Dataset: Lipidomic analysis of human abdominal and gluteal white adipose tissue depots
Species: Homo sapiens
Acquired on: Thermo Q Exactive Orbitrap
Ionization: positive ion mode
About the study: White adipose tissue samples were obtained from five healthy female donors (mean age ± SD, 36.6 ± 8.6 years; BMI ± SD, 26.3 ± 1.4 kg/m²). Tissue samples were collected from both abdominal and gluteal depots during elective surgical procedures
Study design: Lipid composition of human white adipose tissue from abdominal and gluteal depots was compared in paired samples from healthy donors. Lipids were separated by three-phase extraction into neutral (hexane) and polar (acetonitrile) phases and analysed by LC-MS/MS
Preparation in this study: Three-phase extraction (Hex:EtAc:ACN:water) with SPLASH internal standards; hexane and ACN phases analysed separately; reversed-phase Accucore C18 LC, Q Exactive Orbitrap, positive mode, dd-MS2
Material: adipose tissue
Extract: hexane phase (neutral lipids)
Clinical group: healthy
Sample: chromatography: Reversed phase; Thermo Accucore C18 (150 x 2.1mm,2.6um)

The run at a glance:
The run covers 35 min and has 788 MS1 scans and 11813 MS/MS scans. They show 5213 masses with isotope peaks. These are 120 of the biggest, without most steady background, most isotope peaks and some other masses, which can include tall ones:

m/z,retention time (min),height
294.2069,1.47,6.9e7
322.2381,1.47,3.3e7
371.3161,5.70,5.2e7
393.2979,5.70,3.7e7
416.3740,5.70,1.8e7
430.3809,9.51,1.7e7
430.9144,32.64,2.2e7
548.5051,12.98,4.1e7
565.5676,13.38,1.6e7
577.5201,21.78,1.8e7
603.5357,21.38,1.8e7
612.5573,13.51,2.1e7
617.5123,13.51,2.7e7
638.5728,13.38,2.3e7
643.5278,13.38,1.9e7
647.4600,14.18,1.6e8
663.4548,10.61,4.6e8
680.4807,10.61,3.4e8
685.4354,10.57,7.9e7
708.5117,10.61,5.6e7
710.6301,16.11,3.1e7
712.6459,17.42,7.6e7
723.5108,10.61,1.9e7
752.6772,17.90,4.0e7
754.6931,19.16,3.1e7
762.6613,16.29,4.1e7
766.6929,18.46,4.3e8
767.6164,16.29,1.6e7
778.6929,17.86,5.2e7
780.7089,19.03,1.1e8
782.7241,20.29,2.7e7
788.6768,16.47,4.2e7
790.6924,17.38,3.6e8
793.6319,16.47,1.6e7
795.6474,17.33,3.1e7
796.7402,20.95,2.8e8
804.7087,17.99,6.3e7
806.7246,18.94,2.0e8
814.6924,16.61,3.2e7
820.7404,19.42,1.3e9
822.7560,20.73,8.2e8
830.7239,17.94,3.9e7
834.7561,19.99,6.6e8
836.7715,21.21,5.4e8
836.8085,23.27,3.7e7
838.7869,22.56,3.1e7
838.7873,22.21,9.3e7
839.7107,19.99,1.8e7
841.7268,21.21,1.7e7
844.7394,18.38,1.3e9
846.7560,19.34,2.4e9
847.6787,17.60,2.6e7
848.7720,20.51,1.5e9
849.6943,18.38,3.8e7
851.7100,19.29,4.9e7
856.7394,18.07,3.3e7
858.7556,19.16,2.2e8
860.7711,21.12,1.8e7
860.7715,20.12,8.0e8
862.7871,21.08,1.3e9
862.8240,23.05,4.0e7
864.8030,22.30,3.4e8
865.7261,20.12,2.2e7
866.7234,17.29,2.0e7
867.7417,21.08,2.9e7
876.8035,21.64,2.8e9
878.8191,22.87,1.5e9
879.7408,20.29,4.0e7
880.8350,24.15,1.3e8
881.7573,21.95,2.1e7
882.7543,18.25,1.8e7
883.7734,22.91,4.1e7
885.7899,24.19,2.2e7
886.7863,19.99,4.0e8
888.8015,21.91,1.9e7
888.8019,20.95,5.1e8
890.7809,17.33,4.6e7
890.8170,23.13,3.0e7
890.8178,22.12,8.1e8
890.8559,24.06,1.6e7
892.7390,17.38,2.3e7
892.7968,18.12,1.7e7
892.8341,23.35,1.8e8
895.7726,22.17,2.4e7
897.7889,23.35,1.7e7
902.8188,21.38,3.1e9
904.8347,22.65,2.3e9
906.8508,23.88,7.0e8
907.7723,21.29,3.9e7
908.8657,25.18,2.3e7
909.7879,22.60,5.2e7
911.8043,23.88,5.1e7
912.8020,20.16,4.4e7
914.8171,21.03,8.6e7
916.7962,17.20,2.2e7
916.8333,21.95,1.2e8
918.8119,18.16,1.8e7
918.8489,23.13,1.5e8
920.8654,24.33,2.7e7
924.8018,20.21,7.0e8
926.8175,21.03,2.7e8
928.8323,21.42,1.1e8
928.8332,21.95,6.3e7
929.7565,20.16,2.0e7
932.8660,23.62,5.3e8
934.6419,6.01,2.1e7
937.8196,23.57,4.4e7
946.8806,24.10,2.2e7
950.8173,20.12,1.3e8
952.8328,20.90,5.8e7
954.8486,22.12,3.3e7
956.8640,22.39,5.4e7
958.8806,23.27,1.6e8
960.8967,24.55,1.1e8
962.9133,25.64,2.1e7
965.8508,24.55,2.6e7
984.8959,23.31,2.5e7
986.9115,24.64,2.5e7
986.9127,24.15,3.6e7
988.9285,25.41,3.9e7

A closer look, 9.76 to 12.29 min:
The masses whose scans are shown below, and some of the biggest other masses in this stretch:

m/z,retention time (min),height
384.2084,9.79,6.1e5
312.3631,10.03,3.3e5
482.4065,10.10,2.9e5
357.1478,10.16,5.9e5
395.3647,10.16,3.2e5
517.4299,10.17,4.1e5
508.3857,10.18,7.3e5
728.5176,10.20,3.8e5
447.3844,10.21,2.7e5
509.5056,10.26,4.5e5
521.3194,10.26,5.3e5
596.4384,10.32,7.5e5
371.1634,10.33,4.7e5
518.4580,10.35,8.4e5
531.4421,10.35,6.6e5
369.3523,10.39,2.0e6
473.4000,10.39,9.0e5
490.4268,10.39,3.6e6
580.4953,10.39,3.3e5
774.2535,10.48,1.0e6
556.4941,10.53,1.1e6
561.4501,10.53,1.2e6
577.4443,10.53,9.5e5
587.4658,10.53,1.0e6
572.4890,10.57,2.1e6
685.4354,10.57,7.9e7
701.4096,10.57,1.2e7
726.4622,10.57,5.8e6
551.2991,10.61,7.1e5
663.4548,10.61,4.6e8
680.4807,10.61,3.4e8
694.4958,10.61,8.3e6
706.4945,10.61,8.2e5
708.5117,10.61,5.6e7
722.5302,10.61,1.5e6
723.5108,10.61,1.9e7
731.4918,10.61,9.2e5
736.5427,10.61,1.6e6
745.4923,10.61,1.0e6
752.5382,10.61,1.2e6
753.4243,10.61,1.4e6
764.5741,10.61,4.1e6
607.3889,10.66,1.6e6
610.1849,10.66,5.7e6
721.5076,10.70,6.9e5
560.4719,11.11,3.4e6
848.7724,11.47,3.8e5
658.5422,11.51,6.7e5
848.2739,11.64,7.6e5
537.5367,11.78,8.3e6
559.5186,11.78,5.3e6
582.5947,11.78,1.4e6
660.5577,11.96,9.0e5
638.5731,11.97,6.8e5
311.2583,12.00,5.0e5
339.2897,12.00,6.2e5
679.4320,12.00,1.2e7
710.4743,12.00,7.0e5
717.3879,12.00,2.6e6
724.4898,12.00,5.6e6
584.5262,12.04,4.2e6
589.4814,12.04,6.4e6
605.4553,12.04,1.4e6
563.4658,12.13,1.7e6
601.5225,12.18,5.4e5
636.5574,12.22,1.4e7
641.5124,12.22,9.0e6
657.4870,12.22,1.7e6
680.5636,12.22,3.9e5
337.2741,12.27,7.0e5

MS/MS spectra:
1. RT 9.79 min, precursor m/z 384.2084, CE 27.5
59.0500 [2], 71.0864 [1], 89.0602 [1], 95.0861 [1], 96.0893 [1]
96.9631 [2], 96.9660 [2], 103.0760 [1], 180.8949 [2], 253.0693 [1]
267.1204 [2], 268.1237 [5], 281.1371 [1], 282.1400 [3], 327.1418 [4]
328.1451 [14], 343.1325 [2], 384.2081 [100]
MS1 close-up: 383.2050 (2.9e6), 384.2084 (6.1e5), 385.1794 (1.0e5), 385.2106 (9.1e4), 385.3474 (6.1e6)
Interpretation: Ion formula C18H32NaO7+; adduct and structure open. The selected precursor is its M+1 isotope peak.

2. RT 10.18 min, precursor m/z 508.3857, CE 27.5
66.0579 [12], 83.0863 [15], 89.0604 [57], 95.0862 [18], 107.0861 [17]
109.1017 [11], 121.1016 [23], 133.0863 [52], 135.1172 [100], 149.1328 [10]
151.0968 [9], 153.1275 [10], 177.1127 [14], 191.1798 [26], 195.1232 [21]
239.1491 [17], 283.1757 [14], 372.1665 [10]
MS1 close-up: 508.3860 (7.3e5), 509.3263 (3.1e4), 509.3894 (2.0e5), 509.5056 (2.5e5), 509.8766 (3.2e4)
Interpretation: Ion C26H54NO8+, likely [M+NH4]+ of C26H50O8; structure open. (p = 0.77).
Assigned peaks:
- 83.0863 C6H11+
- 89.0604 C4H9O2+
- 95.0862 C7H11+
- 107.0861 C8H11+
- 109.1017 C8H13+
- 133.0863 C6H13O3+
- 151.0968 C6H15O4+
- 153.1275 C10H17O+
- 177.1127 C8H17O4+
- 191.1798 C14H23+
- 195.1232 C8H19O5+
- 239.1491 C10H23O6+
- 283.1757 C12H27O7+

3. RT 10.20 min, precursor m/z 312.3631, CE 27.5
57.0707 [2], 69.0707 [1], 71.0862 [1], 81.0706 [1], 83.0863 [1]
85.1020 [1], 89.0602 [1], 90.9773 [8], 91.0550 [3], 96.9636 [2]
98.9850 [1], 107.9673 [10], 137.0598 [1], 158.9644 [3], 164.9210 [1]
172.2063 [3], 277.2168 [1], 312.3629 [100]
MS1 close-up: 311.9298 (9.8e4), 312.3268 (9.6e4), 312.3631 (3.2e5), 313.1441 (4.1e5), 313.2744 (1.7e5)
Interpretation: Small ions: 172.2063 C11H26N+, 91.0550 C7H7+, 89.0602 C4H9O2+, 85.1020 C6H13+, 83.0863 C6H11+, 81.0706 C6H9+, 71.0862 C5H11+, 69.0707 C5H9+, 57.0707 C4H9+.

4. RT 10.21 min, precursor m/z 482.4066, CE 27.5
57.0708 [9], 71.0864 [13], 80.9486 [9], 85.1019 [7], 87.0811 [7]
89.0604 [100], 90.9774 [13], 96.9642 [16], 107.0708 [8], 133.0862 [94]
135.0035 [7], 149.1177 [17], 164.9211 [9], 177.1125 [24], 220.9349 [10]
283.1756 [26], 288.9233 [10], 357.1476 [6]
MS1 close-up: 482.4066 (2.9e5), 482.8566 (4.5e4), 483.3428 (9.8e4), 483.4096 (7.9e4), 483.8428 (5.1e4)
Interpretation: Ion C25H56NO7+, likely [M+NH4]+ of C25H52O7; structure open. (p = 0.86).
Ranked candidates for C25H52O7 [M+NH4]+:
- CCCCCCCCCCCCCOCCOCCOCCOCCOCCOCCO 0.14
- CCCCCCCCCCCC(C)OCCOCCOCCOCCOCCOCCO (in silico) 0.08
- none of these 0.78
Assigned peaks:
- 57.0708 C4H9+
- 71.0864 C5H11+
- 85.1019 C6H13+
- 87.0811 C5H11O+
- 107.0708 C4H11O3+
- 283.1756 C12H27O7+

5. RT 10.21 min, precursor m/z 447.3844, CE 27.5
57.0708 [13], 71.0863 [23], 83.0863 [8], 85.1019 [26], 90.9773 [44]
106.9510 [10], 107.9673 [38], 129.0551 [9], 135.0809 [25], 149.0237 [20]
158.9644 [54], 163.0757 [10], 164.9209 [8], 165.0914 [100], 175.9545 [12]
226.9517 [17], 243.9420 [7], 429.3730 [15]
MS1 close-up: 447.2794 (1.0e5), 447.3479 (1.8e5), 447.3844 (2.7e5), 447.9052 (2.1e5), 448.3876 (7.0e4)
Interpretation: Ion C29H51O3+, likely [M+H]+ of C29H50O3; structure open. The spectrum may be mixed.

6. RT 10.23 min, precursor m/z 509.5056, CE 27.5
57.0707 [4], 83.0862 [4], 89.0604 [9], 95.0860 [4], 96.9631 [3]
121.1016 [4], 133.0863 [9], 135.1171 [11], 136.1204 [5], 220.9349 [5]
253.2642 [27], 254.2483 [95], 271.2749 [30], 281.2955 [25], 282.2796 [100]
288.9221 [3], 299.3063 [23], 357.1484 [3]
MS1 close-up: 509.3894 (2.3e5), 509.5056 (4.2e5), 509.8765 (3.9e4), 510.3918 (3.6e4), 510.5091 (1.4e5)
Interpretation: [M+H]+ of C32H64N2O2; probably N-[2-(tetradecanoylamino)ethyl]hexadecanamide, CCCCCCCCCCCCCCCC(=O)NCCNC(=O)CCCCCCCCCCCCC or a near isomer. (p = 0.76).
Assigned peaks:
- 95.0860 C7H11+
- 253.2642 C16H33N2+
- 254.2483 C16H32NO+
- 271.2749 C16H35N2O+
- 281.2955 C18H37N2+
- 282.2796 C18H36NO+
- 299.3063 C18H39N2O+

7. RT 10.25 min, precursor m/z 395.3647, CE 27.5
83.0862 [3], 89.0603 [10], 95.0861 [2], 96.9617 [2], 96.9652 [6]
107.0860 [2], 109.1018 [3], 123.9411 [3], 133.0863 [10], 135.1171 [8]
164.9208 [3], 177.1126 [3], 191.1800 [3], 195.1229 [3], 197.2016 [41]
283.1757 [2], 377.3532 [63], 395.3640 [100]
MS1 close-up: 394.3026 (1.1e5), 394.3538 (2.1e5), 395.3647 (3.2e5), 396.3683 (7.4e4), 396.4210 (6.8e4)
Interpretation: Ion formula probably C24H47N2O2+. (p = 0.78).
Ranked candidates for C24H46N2O2 [M+H]+:
- 1,14-diazacyclohexacosane-2,15-dione, O=C1CCCCCCCCCCCNC(=O)CCCCCCCCCCCN1 0.35
- none of these 0.65
Assigned peaks:
- 83.0862 C6H11+
- 109.1018 C8H13+
- 191.1800 C14H23+
- 197.2016 C12H25N2+
- 377.3532 C24H45N2O+ loss of H2O
- 395.3640 precursor

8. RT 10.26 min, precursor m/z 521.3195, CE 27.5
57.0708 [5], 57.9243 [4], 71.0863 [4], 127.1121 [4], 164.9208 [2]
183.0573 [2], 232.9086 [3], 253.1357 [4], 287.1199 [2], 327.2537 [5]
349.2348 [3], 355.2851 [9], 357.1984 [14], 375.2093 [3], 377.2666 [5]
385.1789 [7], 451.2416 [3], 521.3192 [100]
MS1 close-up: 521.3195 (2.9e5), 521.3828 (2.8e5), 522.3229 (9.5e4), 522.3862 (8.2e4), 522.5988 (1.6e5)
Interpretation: Small ions: 127.1121 C8H15O+, 71.0863 C5H11+, 57.0708 C4H9+. The spectrum may be mixed.

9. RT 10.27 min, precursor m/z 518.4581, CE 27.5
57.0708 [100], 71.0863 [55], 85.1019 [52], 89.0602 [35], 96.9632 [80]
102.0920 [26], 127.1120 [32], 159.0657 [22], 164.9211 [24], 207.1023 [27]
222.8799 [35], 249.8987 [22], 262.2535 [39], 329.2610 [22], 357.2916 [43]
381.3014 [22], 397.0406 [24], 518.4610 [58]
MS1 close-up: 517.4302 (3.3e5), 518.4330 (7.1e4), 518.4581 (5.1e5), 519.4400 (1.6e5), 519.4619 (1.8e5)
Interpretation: Ion formula probably C33H60NO3+.

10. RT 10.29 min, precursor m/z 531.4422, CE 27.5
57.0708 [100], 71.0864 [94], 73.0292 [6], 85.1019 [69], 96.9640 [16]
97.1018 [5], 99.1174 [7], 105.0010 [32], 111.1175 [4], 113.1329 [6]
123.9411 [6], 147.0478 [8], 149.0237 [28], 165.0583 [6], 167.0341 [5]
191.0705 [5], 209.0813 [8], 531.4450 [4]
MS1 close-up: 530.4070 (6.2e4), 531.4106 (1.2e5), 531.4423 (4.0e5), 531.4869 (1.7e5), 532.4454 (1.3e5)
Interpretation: Ion formula probably C34H59O4+. (p = 0.81). Class: Benzene and substituted derivatives.
Assigned peaks:
- 57.0708 C4H9+
- 71.0864 C5H11+
- 73.0292 C3H5O2+
- 85.1019 C6H13+
- 97.1018 C7H13+
- 99.1174 C7H15+
- 113.1329 C8H17+
- 149.0237 C8H5O3+
- 167.0341 C8H7O4+
- 191.0705 C11H11O3+
- 209.0813 C11H13O4+
- 531.4450 precursor

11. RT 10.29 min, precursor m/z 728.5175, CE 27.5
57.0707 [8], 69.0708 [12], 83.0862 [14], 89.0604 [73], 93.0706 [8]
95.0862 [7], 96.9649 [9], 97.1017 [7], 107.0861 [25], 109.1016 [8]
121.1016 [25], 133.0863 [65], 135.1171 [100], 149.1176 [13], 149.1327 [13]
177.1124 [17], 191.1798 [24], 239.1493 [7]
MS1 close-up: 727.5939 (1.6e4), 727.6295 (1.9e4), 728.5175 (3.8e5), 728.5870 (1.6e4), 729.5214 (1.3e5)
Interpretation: Ion formula probably C36H74NO13+. The call may need more than this one scan. (p = 0.81).
Ranked candidates for C36H70O13 [M+NH4]+:
- CCCCCCCCCC(=O)OCCOCCOCCOCCOCCOCCOCCOCCOCCOCCOC(=O)CCCCC 0.12
- CCCCC(CC)C(=O)OCCOCCOCCOCCOCCOCCOCCOCCOCCOCCOC(=O)C(CC)CCCC 0.08
- CCCCCCCC(=O)OCCOCCOCCOCCOCCOCCOCCOCCOCCOCCOC(=O)C(CC)CCCC 0.04
- none of these 0.76
Assigned peaks:
- 57.0707 C4H9+
- 69.0708 C5H9+
- 83.0862 C6H11+
- 89.0604 C4H9O2+
- 93.0706 C7H9+
- 95.0862 C7H11+
- 97.1017 C7H13+
- 107.0861 C8H11+
- 109.1016 C8H13+
- 133.0863 C6H13O3+
- 177.1124 C8H17O4+
- 191.1798 C14H23+
- 239.1493 C10H23O6+

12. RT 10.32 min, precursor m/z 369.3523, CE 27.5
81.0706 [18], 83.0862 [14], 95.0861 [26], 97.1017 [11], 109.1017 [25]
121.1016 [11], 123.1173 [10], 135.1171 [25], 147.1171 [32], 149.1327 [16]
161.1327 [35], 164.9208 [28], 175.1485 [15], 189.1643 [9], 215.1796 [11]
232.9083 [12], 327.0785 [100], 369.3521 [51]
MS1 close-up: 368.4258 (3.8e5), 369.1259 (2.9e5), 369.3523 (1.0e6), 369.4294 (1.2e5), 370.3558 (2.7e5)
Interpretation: Ion formula C27H45+; adduct and structure open. (p = 1.00). Class: Steroids and steroid derivatives.
Assigned peaks:
- 81.0706 C6H9+
- 83.0862 C6H11+
- 95.0861 C7H11+
- 97.1017 C7H13+
- 109.1017 C8H13+
- 147.1171 C11H15+
- 161.1327 C12H17+
- 175.1485 C13H19+
- 189.1643 C14H21+
- 215.1796 C16H23+
- 369.3521 precursor

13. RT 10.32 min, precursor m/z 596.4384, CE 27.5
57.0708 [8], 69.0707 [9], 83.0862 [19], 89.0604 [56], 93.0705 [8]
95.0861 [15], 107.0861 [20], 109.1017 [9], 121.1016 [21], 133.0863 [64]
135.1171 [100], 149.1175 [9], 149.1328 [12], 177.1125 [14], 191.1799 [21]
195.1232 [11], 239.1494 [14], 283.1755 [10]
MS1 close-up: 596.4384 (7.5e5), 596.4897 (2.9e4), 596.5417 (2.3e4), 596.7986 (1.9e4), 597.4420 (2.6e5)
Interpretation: Ion formula probably C30H62NO10+. (p = 0.52).
Assigned peaks:
- 57.0708 C4H9+
- 69.0707 C5H9+
- 83.0862 C6H11+
- 89.0604 C4H9O2+
- 93.0705 C7H9+
- 95.0861 C7H11+
- 107.0861 C8H11+
- 109.1017 C8H13+
- 133.0863 C6H13O3+
- 177.1125 C8H17O4+
- 191.1799 C14H23+
- 195.1232 C8H19O5+
- 239.1494 C10H23O6+
- 283.1755 C12H27O7+

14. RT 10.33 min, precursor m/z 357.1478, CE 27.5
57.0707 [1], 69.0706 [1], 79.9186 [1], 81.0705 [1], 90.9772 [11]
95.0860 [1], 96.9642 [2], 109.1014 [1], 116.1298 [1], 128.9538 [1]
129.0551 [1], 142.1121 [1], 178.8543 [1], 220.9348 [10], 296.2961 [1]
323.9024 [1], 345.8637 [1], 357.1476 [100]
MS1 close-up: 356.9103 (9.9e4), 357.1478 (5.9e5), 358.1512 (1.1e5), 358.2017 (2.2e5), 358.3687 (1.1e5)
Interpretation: Small ions: 129.0551 C6H9O3+, 109.1014 C8H13+, 95.0860 C7H11+, 81.0705 C6H9+, 69.0706 C5H9+, 57.0707 C4H9+.

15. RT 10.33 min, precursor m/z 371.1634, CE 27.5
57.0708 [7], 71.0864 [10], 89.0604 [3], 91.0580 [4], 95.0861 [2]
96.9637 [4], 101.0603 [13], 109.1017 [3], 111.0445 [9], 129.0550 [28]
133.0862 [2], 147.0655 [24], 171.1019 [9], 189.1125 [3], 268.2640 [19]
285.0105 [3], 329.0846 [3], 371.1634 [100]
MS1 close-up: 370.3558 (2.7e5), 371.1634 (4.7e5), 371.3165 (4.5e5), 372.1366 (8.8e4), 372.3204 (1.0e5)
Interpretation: Small ions: 129.0550 C6H9O3+, 111.0445 C6H7O2+, 109.1017 C8H13+, 101.0603 C5H9O2+, 95.0861 C7H11+, 89.0604 C4H9O2+, 71.0864 C5H11+, 57.0708 C4H9+. The spectrum may be mixed.

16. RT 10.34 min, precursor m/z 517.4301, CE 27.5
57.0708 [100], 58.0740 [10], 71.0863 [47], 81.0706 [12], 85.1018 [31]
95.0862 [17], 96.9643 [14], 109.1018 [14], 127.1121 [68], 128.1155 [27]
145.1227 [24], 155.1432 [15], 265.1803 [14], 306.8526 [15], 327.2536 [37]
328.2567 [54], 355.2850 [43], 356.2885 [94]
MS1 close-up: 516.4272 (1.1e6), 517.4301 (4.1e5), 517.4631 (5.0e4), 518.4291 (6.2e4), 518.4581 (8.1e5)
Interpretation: Ion formula probably C29H58NO6+.

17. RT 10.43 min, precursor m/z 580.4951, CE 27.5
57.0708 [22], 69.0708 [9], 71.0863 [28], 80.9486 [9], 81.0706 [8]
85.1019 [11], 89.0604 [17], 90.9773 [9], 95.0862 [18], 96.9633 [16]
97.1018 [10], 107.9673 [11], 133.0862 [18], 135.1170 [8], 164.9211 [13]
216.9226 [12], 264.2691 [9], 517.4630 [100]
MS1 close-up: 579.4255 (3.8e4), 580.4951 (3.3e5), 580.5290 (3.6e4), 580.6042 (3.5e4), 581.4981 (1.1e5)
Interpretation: Ion formula probably C35H66NO5+. (p = 0.60).
Assigned peaks:
- 57.0708 C4H9+
- 69.0708 C5H9+
- 71.0863 C5H11+
- 81.0706 C6H9+
- 85.1019 C6H13+
- 95.0862 C7H11+
- 97.1018 C7H13+
- 264.2691 C18H34N+
- 517.4630 C34H61O3+ loss of CH5NO2

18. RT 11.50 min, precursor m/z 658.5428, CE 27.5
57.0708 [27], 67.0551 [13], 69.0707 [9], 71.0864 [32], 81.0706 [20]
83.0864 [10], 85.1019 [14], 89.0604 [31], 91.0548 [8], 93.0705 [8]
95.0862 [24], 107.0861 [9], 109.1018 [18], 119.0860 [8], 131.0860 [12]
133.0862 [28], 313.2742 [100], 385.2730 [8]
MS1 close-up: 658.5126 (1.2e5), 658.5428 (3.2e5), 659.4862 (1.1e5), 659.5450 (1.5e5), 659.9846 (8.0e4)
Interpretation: Ion C41H72NO5+, likely [M+NH4]+ of C41H68O5; structure open. (p = 0.99). Class: Glycerolipids.
Assigned peaks:
- 57.0708 C4H9+
- 67.0551 C5H7+
- 69.0707 C5H9+
- 71.0864 C5H11+
- 81.0706 C6H9+
- 83.0864 C6H11+
- 85.1019 C6H13+
- 91.0548 C7H7+
- 93.0705 C7H9+
- 95.0862 C7H11+
- 107.0861 C8H11+
- 109.1018 C8H13+
- 119.0860 C9H11+
- 131.0860 C10H11+
- 313.2742 C19H37O3+

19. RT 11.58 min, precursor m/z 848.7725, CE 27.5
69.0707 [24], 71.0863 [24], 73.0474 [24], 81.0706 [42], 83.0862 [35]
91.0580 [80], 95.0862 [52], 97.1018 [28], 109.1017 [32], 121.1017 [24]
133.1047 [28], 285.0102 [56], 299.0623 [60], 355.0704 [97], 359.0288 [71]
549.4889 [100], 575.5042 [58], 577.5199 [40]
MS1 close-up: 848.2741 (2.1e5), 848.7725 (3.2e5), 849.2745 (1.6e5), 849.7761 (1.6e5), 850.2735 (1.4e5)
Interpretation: Ion formula C53H102NO6+; adduct and structure open. (p = 0.94). Class: Glycerolipids.
Assigned peaks:
- 69.0707 C5H9+
- 71.0863 C5H11+
- 81.0706 C6H9+
- 83.0862 C6H11+
- 95.0862 C7H11+
- 97.1018 C7H13+
- 109.1017 C8H13+
- 549.4889 C35H65O4+
- 575.5042 C37H67O4+
- 577.5199 C37H69O4+

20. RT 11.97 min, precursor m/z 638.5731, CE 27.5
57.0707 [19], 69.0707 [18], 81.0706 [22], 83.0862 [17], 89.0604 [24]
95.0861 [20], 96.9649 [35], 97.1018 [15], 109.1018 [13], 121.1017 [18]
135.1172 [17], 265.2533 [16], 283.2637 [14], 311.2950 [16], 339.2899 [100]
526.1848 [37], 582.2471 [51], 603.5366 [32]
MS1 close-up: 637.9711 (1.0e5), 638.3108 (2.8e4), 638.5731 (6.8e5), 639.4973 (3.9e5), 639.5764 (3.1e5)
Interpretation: DG 18:1_18:1, C39H72O5, [M+NH4]+; diacylglycerol by its class-specific fragments.
Assigned peaks:
- 57.0707 C4H9+
- 69.0707 C5H9+
- 81.0706 C6H9+
- 83.0862 C6H11+
- 95.0861 C7H11+
- 97.1018 C7H13+
- 109.1018 C8H13+
- 265.2533 C18H33O+
- 283.2637 C18H35O2+
- 311.2950 C20H39O2+
- 339.2899 C21H39O3+
- 603.5366 C39H71O4+ loss of H2O + NH3

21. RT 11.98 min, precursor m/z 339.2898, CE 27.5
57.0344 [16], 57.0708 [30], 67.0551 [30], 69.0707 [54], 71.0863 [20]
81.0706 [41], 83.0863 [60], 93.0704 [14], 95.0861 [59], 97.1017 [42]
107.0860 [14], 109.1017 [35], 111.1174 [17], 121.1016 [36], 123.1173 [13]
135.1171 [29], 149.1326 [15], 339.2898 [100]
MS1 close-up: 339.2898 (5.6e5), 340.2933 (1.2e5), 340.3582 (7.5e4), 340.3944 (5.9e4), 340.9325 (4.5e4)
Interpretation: Ion formula C21H39O3+; adduct and structure open. (p = 1.00). Class: Glycerolipids. Possibly formed in the source.
Assigned peaks:
- 57.0344 C3H5O+
- 57.0708 C4H9+
- 67.0551 C5H7+
- 69.0707 C5H9+
- 71.0863 C5H11+
- 81.0706 C6H9+
- 83.0863 C6H11+
- 93.0704 C7H9+
- 95.0861 C7H11+
- 97.1017 C7H13+
- 107.0860 C8H11+
- 109.1017 C8H13+
- 111.1174 C8H15+
- 339.2898 precursor

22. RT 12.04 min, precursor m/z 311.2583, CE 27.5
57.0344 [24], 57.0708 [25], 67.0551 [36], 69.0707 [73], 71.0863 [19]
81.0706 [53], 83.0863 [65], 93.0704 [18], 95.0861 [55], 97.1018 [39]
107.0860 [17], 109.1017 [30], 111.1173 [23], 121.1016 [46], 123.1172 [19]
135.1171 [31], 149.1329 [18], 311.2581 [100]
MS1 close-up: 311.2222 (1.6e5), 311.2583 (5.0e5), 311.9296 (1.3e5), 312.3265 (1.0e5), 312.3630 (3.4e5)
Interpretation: Ion formula C19H35O3+; adduct and structure open. (p = 1.00). Class: Glycerolipids. Possibly formed in the source.
Assigned peaks:
- 57.0344 C3H5O+
- 57.0708 C4H9+
- 67.0551 C5H7+
- 69.0707 C5H9+
- 71.0863 C5H11+
- 81.0706 C6H9+
- 83.0863 C6H11+
- 93.0704 C7H9+
- 95.0861 C7H11+
- 97.1018 C7H13+
- 107.0860 C8H11+
- 109.1017 C8H13+
- 111.1173 C8H15+
- 311.2581 precursor

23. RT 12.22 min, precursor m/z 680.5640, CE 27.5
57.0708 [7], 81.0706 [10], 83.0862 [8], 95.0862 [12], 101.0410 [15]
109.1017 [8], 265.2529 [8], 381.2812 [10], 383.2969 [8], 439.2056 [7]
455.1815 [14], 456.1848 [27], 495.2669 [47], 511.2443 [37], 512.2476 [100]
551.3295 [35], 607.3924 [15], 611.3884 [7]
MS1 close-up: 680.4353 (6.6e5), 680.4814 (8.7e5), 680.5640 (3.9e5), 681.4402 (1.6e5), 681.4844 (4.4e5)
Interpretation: Small ions: 109.1017 C8H13+, 95.0862 C7H11+, 83.0862 C6H11+, 81.0706 C6H9+, 57.0708 C4H9+. The spectrum may be mixed.

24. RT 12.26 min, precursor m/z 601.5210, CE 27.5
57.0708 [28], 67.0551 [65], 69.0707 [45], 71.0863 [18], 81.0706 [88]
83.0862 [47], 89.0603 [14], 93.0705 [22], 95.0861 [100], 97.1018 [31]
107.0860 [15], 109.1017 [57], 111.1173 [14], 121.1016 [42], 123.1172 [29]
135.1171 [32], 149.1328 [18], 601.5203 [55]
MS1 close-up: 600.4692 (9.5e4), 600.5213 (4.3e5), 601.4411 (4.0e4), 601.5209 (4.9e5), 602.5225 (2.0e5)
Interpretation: Ion C39H69O4+, likely [M+H-H2O]+ of C39H70O5; structure open. (p = 0.89). Class: Glycerolipids.
Assigned peaks:
- 57.0708 C4H9+
- 67.0551 C5H7+
- 69.0707 C5H9+
- 71.0863 C5H11+
- 81.0706 C6H9+
- 83.0862 C6H11+
- 93.0705 C7H9+
- 95.0861 C7H11+
- 97.1018 C7H13+
- 107.0860 C8H11+
- 109.1017 C8H13+
- 111.1173 C8H15+
- 601.5203 precursor

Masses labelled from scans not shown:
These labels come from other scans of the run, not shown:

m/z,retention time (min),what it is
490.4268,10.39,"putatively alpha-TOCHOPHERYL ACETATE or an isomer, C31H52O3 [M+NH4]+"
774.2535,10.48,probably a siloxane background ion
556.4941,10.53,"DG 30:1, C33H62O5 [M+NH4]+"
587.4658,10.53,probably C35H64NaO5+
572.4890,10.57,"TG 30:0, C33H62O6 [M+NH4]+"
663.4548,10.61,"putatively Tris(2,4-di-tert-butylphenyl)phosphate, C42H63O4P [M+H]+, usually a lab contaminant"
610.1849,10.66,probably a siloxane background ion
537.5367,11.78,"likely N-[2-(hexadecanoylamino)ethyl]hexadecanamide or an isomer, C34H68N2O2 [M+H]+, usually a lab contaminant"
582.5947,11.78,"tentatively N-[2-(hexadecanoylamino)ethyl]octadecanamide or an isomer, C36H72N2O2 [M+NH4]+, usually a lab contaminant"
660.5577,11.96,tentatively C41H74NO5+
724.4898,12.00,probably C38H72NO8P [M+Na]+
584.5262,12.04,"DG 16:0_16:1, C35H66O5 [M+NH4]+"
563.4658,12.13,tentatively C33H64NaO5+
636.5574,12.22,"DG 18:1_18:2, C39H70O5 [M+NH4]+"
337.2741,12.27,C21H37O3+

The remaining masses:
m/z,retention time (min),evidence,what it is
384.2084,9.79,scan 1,perhaps an isotope peak of C18H32NaO7+
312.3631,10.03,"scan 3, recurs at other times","unassigned (perhaps background, or a peak's tail)"
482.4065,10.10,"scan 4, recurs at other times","probably C25H52O7 [M+NH4]+ (perhaps background, or a peak's tail)"
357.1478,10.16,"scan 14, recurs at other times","unassigned (perhaps background, or a peak's tail)"
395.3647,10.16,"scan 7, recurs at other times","tentatively C24H47N2O2+ (perhaps background, or a peak's tail)"
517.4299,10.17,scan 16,perhaps an isotope peak of C29H58NO6+
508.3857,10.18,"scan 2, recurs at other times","probably C26H50O8 [M+NH4]+ (perhaps background, or a peak's tail)"
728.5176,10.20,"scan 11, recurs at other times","tentatively C36H74NO13+ (perhaps background, or a peak's tail)"
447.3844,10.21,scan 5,probably C29H50O3 [M+H]+ (the spectrum may be mixed)
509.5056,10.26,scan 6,"likely N-[2-(tetradecanoylamino)ethyl]hexadecanamide or an isomer, C32H64N2O2 [M+H]+, usually a lab contaminant"
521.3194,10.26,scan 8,unassigned
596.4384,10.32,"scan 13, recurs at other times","tentatively C30H62NO10+ (perhaps background, or a peak's tail)"
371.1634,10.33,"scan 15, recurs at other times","unassigned (perhaps background, or a peak's tail)"
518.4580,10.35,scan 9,tentatively C33H60NO3+
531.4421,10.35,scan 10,tentatively C34H59O4+
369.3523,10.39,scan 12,C27H45+
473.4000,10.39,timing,probably [M+H]+ of the molecule that gives 490.4268 (putatively alpha-TOCHOPHERYL ACETATE or an isomer)
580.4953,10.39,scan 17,tentatively C35H66NO5+
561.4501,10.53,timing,probably [M+Na]+ of the molecule that gives 556.4941 (DG 30:1)
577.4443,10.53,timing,probably [M+Na]+ of the molecule that gives 572.4890 (TG 30:0)
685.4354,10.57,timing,"probably [M+Na]+ of the molecule that gives 663.4548 (putatively Tris(2,4-di-tert-butylphenyl)phosphate), usually a lab contaminant"
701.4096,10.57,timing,"probably [M+K]+ of the molecule that gives 663.4548 (putatively Tris(2,4-di-tert-butylphenyl)phosphate), usually a lab contaminant"
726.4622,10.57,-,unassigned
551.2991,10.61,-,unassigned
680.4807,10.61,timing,"probably [M+NH4]+ of the molecule that gives 663.4548 (putatively Tris(2,4-di-tert-butylphenyl)phosphate), usually a lab contaminant"
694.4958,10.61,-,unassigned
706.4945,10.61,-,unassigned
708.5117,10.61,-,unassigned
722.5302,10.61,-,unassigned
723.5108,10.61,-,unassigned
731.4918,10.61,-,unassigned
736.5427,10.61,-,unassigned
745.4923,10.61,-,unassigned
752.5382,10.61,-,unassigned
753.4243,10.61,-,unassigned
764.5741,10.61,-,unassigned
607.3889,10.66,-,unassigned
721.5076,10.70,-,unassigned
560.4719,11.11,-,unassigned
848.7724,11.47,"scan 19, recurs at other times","C53H102NO6+ (perhaps background, or a peak's tail)"
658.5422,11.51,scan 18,probably C41H68O5 [M+NH4]+
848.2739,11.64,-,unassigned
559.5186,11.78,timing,"probably [M+Na]+ of the molecule that gives 537.5367 (likely N-[2-(hexadecanoylamino)ethyl]hexadecanamide or an isomer), usually a lab contaminant"
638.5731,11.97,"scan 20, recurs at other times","DG 18:1_18:1, C39H72O5 [M+NH4]+ (perhaps background, or a peak's tail)"
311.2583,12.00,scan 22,C19H35O3+
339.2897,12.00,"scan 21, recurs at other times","C21H39O3+ (perhaps background, or a peak's tail)"
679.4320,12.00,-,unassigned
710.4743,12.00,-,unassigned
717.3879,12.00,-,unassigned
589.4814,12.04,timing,probably [M+Na]+ of the molecule that gives 584.5262 (DG 16:0_16:1)
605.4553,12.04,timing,probably [M+K]+ of the molecule that gives 584.5262 (DG 16:0_16:1)
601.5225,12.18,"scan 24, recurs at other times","probably C39H70O5 [M+H-H2O]+ (perhaps background, or a peak's tail)"
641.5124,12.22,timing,probably [M+Na]+ of the molecule that gives 636.5574 (DG 18:1_18:2)
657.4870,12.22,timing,probably [M+K]+ of the molecule that gives 636.5574 (DG 18:1_18:2)
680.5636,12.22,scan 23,unassigned

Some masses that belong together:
- At 10.39 min, 2 masses probably come from one molecule, putatively alpha-TOCHOPHERYL ACETATE or an isomer (C31H52O3): 490.4268 [M+NH4]+ and 473.4000 [M+H]+.
- At 10.53 min, 2 masses probably come from one molecule, DG 30:1 (C33H62O5): 556.4941 [M+NH4]+ and 561.4501 [M+Na]+.
- At 10.57 min, 2 masses probably come from one molecule, TG 30:0 (C33H62O6): 572.4890 [M+NH4]+ and 577.4443 [M+Na]+.
- At 10.61 min, 4 masses probably come from one molecule, putatively Tris(2,4-di-tert-butylphenyl)phosphate (C42H63O4P), usually a lab contaminant: 663.4548 [M+H]+, 685.4354 [M+Na]+, 680.4807 [M+NH4]+ and 701.4096 [M+K]+.
- At 11.78 min, 2 masses probably come from one molecule, likely N-[2-(hexadecanoylamino)ethyl]hexadecanamide or an isomer (C34H68N2O2), usually a lab contaminant: 537.5367 [M+H]+ and 559.5186 [M+Na]+.
- At 12.04 min, 3 masses probably come from one molecule, DG 16:0_16:1 (C35H66O5): 584.5262 [M+NH4]+, 589.4814 [M+Na]+ and 605.4553 [M+K]+.
- At 12.22 min, 3 masses probably come from one molecule, DG 18:1_18:2 (C39H70O5): 636.5574 [M+NH4]+, 641.5124 [M+Na]+ and 657.4870 [M+K]+.